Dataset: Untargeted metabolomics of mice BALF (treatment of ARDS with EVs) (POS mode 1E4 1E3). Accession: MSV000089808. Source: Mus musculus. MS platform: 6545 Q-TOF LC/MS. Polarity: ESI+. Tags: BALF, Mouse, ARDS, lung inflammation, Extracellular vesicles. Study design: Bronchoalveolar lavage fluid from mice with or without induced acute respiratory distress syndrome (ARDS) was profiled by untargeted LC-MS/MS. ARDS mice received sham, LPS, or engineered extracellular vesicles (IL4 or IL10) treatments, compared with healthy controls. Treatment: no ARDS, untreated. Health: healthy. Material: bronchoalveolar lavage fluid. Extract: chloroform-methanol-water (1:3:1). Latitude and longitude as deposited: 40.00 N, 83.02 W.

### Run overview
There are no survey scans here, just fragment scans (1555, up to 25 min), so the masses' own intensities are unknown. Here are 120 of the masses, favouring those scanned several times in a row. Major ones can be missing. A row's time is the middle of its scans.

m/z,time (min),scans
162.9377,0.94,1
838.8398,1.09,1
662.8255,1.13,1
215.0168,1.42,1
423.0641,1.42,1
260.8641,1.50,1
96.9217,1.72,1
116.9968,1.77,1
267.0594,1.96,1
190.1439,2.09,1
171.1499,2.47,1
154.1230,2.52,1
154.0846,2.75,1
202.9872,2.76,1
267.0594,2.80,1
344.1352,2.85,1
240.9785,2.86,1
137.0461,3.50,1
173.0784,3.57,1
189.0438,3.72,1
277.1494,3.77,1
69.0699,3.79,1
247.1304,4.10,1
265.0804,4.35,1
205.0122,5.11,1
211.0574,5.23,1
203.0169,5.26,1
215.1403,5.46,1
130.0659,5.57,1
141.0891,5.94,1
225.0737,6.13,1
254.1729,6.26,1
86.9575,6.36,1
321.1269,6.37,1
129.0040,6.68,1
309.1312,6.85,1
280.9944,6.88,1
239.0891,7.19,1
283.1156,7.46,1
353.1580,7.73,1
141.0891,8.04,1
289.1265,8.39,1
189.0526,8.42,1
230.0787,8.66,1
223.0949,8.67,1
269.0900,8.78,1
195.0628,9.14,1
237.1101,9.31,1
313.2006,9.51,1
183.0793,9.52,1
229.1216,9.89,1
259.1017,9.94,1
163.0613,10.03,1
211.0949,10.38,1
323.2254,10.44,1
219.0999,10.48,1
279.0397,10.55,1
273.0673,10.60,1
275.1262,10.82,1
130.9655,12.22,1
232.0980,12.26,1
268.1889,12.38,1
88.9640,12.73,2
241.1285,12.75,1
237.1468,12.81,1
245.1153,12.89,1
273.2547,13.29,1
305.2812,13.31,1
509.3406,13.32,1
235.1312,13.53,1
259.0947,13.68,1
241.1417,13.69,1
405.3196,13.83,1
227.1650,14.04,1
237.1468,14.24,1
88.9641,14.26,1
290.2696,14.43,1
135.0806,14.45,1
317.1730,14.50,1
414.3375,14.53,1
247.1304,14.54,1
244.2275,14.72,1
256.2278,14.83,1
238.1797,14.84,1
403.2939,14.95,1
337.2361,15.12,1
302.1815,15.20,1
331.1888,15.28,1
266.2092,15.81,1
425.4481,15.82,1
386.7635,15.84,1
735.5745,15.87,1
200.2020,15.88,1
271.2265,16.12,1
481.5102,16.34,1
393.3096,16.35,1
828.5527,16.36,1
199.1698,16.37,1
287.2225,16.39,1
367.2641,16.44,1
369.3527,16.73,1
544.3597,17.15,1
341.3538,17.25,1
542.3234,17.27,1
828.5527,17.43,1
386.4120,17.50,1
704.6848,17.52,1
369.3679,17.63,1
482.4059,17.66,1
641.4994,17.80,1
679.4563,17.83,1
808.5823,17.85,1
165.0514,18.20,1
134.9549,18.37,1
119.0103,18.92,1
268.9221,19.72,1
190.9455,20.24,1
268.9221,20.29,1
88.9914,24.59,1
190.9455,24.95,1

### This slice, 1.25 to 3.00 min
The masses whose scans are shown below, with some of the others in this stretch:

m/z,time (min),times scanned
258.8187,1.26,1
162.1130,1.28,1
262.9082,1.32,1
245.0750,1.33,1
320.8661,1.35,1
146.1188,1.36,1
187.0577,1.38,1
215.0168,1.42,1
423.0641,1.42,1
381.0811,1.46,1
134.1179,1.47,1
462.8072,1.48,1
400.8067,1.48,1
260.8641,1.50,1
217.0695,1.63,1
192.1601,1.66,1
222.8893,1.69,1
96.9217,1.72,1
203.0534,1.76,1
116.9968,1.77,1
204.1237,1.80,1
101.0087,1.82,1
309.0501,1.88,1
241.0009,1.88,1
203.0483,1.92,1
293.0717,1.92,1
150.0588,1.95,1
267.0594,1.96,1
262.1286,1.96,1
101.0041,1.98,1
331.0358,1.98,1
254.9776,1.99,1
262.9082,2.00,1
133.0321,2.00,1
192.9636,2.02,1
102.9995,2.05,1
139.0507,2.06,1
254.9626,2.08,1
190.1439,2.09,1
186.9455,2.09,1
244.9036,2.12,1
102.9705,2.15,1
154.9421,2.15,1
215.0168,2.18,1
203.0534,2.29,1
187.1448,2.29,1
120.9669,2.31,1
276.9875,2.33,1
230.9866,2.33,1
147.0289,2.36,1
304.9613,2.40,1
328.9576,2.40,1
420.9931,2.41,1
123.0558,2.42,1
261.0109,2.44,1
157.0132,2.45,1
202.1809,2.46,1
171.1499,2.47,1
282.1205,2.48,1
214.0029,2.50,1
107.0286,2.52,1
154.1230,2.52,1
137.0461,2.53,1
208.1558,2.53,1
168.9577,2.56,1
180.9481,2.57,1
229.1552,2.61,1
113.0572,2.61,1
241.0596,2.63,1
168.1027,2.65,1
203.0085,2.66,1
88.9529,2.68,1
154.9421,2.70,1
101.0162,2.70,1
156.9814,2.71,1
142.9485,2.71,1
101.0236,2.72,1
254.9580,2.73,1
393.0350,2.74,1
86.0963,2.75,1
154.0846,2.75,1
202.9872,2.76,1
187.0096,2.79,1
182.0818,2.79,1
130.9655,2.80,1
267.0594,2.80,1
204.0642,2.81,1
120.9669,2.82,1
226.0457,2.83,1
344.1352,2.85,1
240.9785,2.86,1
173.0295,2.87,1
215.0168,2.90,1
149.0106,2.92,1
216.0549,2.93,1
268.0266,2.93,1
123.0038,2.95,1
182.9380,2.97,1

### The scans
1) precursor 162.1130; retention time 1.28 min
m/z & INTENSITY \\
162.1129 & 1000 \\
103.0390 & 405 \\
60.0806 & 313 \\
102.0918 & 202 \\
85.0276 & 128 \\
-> Ion formula C7H16NO3+; adduct and structure open.
Assigned peaks: 60.0806 = C3H10N+; 85.0276 = C4H5O2+; 102.0918 = C5H12NO+ (C2H4O2 lost); 103.0390 = C4H7O3+ (C3H9N lost); 162.1129 = C7H16NO3+ precursor

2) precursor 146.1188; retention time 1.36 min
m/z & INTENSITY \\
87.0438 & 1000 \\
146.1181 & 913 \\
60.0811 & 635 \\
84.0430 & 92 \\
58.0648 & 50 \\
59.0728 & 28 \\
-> Ion formula C7H16NO2+; adduct and structure open.
Assigned peaks: 58.0648 = C3H8N+ (C4H8O2 lost); 60.0811 = C3H10N+ (C4H6O2 lost); 87.0438 = C4H7O2+ (C3H9N lost); 146.1181 = C7H16NO2+ precursor

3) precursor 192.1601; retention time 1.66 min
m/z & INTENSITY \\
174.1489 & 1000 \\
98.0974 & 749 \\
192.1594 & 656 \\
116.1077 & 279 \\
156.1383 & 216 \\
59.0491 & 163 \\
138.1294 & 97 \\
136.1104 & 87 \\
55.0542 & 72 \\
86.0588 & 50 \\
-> Putatively Triisopropanolamine (C9H21NO3, [M+H]+): CC(O)CN(CC(C)O)CC(C)O.
Assigned peaks: 59.0491 = C3H7O+; 98.0974 = C6H12N+; 116.1077 = C6H14NO+ (C3H8O2 lost); 156.1383 = C9H18NO+ (2 H2O lost); 174.1489 = C9H20NO2+ (H2O lost); 192.1594 = C9H22NO3+ precursor

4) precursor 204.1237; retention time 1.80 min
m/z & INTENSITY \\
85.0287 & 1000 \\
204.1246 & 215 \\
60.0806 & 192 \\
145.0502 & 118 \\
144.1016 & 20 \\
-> Ion formula C9H18NO4+; adduct and structure open. Class: Carboxylic acids and derivatives.
Assigned peaks: 60.0806 = C3H10N+; 85.0287 = C4H5O2+; 145.0502 = C6H9O4+ (C3H9N lost); 204.1246 = C9H18NO4+ precursor

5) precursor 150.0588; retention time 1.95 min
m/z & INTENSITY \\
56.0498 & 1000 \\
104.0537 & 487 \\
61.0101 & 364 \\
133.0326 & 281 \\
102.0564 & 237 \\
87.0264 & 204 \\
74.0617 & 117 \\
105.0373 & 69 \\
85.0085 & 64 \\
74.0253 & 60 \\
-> [M+H]+ of Methionine (C5H11NO2S); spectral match. CSCCC(N)C(=O)O.
Assigned peaks: 56.0498 = C3H6N+ (C2H6O2S lost); 61.0101 = C2H5S+ (C3H7NO2 lost); 87.0264 = C4H7S+ (CH5NO2 lost); 104.0537 = C4H10NS+ (CH2O2 lost); 105.0373 = C4H9OS+ (CH3NO lost); 133.0326 = C5H9O2S+ (NH3 lost)

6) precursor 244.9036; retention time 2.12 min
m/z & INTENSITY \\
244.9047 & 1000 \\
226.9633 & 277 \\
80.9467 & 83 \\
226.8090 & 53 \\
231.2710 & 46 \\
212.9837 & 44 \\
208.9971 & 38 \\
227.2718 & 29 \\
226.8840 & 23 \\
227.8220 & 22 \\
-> Likely inorganic or metal-containing ion.

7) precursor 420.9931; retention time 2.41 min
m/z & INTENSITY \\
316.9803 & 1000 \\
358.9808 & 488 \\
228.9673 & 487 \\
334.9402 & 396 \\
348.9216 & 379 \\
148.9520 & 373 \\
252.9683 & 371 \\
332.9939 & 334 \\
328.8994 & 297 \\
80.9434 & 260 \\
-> Likely inorganic or metal-containing ion.

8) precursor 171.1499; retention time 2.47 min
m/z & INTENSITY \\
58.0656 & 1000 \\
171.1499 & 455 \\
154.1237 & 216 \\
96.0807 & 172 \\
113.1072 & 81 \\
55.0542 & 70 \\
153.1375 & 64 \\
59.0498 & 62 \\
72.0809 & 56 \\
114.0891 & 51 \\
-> Ion C9H19N2O+, likely [M+H]+ of C9H18N2O; structure open.
Assigned peaks: 55.0542 = C4H7+; 58.0656 = C3H8N+; 59.0498 = C3H7O+; 72.0809 = C4H10N+ (C5H9NO lost); 96.0807 = C6H10N+ (C3H9NO lost); 113.1072 = C6H13N2+ (C3H6O lost); 154.1237 = C9H16NO+ (NH3 lost); 171.1499 = C9H19N2O+ precursor
Structure candidates for C9H18N2O [M+H]+, most likely first: CC1(C)CC(=NO)CC(C)(C)N1, p=38%; none of these, p=62%

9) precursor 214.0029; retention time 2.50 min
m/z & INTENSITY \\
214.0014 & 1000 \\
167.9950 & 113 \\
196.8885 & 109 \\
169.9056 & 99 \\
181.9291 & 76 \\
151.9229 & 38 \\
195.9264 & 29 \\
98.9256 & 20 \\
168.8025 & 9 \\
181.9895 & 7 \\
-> Likely inorganic or metal-containing ion.

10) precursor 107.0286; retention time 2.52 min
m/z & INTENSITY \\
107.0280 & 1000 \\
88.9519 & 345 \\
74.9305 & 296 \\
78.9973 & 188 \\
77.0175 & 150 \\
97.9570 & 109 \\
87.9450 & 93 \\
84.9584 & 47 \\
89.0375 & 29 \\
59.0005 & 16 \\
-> Precursor loses C2H4 to 78.9973, CH2O to 77.0175. Formula: undetermined. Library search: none.

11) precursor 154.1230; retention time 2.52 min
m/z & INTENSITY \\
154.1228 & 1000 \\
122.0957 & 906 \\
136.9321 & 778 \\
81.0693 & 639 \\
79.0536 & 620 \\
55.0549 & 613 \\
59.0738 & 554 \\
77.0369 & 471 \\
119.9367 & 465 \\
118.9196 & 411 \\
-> Elutes with scan 8, and the two masses fit one molecule, C9H18N2O, as [M+H]+ there and [M+H-NH3]+ here. The ion is then C9H16NO+.

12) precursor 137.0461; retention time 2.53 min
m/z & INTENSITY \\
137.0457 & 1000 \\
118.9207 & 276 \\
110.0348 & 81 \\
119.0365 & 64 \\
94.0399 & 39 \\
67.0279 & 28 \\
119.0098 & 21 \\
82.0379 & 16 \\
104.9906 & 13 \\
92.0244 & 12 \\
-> Ion C5H5N4O+, likely [M+H]+ of C5H4N4O; structure open.

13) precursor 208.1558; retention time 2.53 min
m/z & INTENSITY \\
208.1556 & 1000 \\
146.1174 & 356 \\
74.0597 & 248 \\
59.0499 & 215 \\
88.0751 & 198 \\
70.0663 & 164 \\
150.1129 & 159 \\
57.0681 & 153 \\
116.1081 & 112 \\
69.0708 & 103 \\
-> Ion formula C9H22NO4+; adduct and structure open. A better scan would help confirm this.
Assigned peaks: 59.0499 = C3H7O+; 69.0708 = C5H9+; 74.0597 = C3H8NO+; 88.0751 = C4H10NO+; 116.1081 = C6H14NO+ (C3H8O3 lost); 146.1174 = C7H16NO2+ (C2H6O2 lost); 150.1129 = C6H16NO3+ (C3H6O lost); 208.1556 = C9H22NO4+ precursor
Structure candidates for C9H22NO4 [M]+, most likely first: tris(2-hydroxyethyl)-(2-hydroxypropyl)azanium, CC(O)C[N+](CCO)(CCO)CCO, p=15%; none of these, p=85%

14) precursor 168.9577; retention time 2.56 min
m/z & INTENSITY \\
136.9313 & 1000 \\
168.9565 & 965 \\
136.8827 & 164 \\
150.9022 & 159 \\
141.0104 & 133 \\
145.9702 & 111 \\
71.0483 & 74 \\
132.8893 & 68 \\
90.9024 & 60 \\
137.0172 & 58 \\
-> Likely inorganic or metal-containing ion.

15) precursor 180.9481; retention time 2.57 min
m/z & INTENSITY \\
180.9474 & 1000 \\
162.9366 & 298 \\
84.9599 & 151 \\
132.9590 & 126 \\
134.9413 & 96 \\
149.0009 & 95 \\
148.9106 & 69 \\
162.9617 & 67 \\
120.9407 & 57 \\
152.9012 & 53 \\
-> Likely inorganic or metal-containing ion.

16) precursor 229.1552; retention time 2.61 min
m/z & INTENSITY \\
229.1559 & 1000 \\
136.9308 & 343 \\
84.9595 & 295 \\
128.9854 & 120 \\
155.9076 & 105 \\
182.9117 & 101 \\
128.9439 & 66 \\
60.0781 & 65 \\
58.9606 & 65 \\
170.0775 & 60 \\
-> Best ion formula, uncertain: C11H21N2O3+. A better scan would help confirm this.

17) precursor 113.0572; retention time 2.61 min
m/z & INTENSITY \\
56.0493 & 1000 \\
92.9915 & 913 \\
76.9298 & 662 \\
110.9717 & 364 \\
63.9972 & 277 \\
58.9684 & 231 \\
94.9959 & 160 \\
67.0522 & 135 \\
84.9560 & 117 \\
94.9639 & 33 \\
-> Precursor loses CH2O2 to 67.0522. Formula: undetermined. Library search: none.

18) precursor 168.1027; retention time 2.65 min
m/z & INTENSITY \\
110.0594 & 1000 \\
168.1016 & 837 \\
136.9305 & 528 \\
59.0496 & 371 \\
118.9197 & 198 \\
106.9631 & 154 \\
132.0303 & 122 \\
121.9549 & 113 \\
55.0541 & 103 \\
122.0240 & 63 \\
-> Ion formula C9H14NO2+; adduct and structure open. A better scan would help confirm this.
Assigned peaks: 55.0541 = C4H7+; 59.0496 = C3H7O+; 110.0594 = C6H8NO+ (C3H6O lost); 168.1016 = C9H14NO2+ precursor

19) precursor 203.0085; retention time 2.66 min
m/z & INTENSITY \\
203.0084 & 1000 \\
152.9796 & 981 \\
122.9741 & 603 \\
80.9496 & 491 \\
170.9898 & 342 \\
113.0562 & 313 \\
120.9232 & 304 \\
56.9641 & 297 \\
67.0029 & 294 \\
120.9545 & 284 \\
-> Likely inorganic or metal-containing ion.

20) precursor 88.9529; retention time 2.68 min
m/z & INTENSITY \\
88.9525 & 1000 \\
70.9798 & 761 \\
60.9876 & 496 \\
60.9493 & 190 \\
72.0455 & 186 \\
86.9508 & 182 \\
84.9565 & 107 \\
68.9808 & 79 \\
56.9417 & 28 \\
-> Likely inorganic or metal-containing ion.

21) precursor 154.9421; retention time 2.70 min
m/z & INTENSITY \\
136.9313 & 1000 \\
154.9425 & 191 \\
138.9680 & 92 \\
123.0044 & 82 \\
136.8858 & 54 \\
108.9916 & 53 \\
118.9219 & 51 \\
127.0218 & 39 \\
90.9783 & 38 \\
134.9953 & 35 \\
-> Likely inorganic or metal-containing ion.

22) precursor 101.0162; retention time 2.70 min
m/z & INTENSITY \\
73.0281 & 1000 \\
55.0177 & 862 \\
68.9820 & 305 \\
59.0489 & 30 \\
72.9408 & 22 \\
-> Formula: undetermined. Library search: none.

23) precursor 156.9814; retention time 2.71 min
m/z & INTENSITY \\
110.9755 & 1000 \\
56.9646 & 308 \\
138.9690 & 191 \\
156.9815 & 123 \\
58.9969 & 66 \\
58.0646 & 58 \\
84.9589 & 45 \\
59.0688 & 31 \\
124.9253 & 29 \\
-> Likely inorganic or metal-containing ion.

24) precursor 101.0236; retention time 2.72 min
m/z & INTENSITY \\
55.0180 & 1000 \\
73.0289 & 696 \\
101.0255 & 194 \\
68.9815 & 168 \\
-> Ion formula C4H5O3+; adduct and structure open.
Assigned peaks: 55.0180 = C3H3O+ (CH2O2 lost); 73.0289 = C3H5O2+ (CO lost)

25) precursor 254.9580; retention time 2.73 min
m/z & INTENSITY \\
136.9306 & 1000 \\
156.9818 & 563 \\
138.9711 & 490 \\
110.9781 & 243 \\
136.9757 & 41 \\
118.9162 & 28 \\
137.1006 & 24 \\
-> Likely inorganic or metal-containing ion.

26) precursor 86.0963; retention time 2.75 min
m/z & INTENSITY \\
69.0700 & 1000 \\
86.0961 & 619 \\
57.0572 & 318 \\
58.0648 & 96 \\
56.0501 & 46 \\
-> Ion C5H12N+, likely [M+H]+ of C5H11N; structure open.
Assigned peaks: 56.0501 = C3H6N+ (C2H6 lost); 58.0648 = C3H8N+ (C2H4 lost); 69.0700 = C5H9+ (NH3 lost); 86.0961 = C5H12N+ precursor

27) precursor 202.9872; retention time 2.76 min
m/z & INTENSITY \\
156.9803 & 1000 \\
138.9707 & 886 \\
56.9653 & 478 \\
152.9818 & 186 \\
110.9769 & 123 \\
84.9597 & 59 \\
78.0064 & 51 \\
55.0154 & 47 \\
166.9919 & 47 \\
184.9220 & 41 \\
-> Likely inorganic or metal-containing ion.

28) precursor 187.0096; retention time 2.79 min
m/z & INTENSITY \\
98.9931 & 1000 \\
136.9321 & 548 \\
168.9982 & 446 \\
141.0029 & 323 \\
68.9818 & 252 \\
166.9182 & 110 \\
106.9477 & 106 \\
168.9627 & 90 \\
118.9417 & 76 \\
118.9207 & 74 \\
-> Precursor loses H2O to 168.9982, CH2O2 to 141.0029. Formula: undetermined. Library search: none.

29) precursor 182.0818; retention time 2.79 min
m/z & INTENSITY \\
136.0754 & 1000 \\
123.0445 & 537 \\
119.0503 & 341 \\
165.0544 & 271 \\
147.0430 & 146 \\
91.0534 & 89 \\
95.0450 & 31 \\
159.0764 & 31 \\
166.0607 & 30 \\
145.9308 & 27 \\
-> Ion formula C9H12NO3+; adduct and structure open. A better scan would help confirm this.
Assigned peaks: 119.0503 = C8H7O+ (CH5NO2 lost); 123.0445 = C7H7O2+ (C2H5NO lost); 136.0754 = C8H10NO+ (CH2O2 lost); 165.0544 = C9H9O3+ (NH3 lost)

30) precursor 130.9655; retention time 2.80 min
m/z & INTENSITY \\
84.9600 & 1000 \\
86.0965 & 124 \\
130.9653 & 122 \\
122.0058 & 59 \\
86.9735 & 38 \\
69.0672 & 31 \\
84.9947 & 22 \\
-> Precursor loses CH2O2 to 84.9600. Formula: undetermined. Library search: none.

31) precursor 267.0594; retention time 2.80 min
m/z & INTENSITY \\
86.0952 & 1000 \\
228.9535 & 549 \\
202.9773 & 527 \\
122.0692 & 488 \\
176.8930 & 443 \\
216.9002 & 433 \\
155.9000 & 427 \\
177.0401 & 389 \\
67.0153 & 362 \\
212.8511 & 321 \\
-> Likely inorganic or metal-containing ion.

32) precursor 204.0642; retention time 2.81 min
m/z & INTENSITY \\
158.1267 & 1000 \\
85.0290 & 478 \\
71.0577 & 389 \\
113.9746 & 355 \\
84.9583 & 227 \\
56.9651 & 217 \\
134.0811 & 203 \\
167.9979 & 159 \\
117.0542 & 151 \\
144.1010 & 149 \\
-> Formula: undetermined. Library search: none.

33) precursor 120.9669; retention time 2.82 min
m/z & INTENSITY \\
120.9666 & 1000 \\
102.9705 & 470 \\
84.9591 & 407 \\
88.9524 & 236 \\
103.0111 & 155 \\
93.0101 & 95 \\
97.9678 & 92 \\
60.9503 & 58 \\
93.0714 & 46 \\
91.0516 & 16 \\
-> Likely inorganic or metal-containing ion.

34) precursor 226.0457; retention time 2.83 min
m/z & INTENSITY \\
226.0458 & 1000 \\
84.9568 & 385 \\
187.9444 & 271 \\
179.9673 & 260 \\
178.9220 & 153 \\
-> Likely inorganic or metal-containing ion.

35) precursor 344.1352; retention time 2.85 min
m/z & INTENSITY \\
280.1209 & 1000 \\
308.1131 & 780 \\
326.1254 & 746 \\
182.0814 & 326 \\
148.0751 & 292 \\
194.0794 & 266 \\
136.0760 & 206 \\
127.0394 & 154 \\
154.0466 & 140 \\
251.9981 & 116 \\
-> Ion formula C15H22NO8+; adduct and structure open. A better scan would help confirm this.
Assigned peaks: 127.0394 = C6H7O3+; 136.0760 = C8H10NO+; 148.0751 = C9H10NO+; 182.0814 = C9H12NO3+; 308.1131 = C15H18NO6+ (2 H2O lost)

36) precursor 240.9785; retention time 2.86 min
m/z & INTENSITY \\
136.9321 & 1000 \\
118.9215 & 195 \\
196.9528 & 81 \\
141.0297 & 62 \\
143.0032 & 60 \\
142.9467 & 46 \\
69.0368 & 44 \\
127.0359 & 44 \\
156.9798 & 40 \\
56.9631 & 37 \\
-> Likely inorganic or metal-containing ion.

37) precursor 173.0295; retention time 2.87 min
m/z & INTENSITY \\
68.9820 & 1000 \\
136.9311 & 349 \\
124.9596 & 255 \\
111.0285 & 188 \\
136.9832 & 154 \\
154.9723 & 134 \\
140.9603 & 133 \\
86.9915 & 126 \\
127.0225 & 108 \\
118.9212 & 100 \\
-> Likely inorganic or metal-containing ion.

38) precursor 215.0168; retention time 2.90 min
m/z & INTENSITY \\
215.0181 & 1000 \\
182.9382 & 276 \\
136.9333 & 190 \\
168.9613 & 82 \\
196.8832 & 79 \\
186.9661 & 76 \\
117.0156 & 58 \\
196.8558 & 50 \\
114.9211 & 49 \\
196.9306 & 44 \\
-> Likely inorganic or metal-containing ion.

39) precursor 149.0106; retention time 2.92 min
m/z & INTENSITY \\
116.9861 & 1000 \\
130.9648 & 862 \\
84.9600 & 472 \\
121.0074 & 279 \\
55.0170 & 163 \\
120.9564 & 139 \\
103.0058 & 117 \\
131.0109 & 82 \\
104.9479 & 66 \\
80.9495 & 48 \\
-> Likely inorganic or metal-containing ion.

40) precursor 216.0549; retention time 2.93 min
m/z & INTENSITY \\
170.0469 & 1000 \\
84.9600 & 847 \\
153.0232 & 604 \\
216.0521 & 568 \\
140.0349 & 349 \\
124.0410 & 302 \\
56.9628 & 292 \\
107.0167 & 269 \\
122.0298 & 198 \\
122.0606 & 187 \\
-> Formula: undetermined. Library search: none.

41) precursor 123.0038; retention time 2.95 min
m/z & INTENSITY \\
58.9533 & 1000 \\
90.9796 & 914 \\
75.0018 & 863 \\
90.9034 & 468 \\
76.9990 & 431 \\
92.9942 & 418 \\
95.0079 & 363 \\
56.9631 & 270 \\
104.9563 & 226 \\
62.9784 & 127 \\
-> Likely inorganic or metal-containing ion. A better scan would help confirm this.

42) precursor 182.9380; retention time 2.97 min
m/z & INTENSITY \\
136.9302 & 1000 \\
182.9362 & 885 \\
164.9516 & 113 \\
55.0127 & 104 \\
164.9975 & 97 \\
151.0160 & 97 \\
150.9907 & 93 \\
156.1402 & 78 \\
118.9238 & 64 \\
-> Likely inorganic or metal-containing ion. A better scan would help confirm this.

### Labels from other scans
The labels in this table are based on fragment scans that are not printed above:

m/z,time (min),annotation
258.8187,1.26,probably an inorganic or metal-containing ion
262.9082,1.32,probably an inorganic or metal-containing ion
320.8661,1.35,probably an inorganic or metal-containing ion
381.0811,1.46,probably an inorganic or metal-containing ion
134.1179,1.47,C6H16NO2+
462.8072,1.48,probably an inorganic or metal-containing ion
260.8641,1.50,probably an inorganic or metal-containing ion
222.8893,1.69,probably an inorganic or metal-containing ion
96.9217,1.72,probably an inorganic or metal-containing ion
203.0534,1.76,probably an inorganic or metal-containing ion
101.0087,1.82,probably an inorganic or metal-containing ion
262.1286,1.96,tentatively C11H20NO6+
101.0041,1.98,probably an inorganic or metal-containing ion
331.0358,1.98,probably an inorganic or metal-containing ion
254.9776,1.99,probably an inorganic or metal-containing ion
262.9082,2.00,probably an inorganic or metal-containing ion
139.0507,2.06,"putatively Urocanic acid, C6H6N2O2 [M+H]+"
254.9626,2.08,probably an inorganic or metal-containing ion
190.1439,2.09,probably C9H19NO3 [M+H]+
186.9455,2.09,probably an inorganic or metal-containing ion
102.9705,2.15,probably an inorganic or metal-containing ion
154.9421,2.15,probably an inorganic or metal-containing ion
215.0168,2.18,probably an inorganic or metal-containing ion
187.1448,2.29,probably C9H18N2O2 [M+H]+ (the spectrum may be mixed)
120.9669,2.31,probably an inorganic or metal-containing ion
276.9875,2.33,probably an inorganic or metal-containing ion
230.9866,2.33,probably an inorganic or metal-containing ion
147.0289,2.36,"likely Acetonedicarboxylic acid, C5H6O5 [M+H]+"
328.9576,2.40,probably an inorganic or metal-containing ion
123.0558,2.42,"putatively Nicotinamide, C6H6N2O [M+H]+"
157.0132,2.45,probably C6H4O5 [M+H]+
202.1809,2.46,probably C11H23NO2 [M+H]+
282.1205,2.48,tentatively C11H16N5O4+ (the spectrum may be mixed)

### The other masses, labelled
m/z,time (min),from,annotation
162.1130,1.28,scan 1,C7H16NO3+
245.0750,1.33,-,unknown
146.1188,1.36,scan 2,C7H16NO2+
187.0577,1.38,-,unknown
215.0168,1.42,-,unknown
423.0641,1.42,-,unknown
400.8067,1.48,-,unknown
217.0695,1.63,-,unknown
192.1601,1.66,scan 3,"putatively Triisopropanolamine, C9H21NO3 [M+H]+, usually a lab contaminant"
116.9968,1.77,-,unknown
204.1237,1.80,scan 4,C9H18NO4+
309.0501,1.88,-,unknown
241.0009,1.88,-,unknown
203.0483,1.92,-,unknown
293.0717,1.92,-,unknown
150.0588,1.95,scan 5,"putatively Methionine, C5H11NO2S [M+H]+"
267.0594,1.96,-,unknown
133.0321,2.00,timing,probably [M+H-NH3]+ of the molecule that gives 150.0588 (putatively Methionine)
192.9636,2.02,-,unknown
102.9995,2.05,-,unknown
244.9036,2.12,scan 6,probably an inorganic or metal-containing ion
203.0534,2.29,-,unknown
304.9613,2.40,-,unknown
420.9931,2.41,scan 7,probably an inorganic or metal-containing ion
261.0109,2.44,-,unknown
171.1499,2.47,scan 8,probably C9H18N2O [M+H]+
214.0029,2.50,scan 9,probably an inorganic or metal-containing ion
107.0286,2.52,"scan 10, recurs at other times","unknown (perhaps background, or a peak's tail)"
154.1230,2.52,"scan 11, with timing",probably [M+H-NH3]+ of the molecule that gives 171.1499 (C9H18N2O)
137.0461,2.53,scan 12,probably C5H4N4O [M+H]+
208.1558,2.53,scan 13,probably C9H22NO4+
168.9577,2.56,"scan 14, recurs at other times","probably an inorganic or metal-containing ion (perhaps background, or a peak's tail)"
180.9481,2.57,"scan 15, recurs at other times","probably an inorganic or metal-containing ion (perhaps background, or a peak's tail)"
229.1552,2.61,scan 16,tentatively C11H21N2O3+
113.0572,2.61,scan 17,unknown
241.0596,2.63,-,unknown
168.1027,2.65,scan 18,probably C9H14NO2+
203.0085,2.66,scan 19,probably an inorganic or metal-containing ion
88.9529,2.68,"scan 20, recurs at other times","probably an inorganic or metal-containing ion (perhaps background, or a peak's tail)"
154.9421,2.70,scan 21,probably an inorganic or metal-containing ion
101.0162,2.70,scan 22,unknown
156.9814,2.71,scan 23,probably an inorganic or metal-containing ion
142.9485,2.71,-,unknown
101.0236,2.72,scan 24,C4H5O3+
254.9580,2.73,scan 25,probably an inorganic or metal-containing ion
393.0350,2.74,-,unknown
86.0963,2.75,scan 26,probably C5H11N [M+H]+
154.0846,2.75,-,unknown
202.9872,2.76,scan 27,probably an inorganic or metal-containing ion
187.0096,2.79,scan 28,unknown
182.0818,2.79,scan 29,probably C9H12NO3+
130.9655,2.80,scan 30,unknown
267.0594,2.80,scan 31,probably an inorganic or metal-containing ion
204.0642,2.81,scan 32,unknown
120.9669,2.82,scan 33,probably an inorganic or metal-containing ion
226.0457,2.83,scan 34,probably an inorganic or metal-containing ion
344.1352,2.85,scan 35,probably C15H22NO8+
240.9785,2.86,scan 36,probably an inorganic or metal-containing ion
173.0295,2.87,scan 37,probably an inorganic or metal-containing ion
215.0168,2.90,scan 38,probably an inorganic or metal-containing ion
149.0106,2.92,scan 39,probably an inorganic or metal-containing ion
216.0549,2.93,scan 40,unknown
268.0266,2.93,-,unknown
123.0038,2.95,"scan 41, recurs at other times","probably an inorganic or metal-containing ion (perhaps background, or a peak's tail)"
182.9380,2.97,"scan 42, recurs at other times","probably an inorganic or metal-containing ion (perhaps background, or a peak's tail)"

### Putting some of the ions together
- At 1.95 min, 2 masses probably come from one molecule, putatively Methionine (C5H11NO2S): 150.0588 [M+H]+ and 133.0321 [M+H-NH3]+.
- At 2.47 min, 2 masses probably come from one molecule, C9H18N2O: 171.1499 [M+H]+ and 154.1230 [M+H-NH3]+.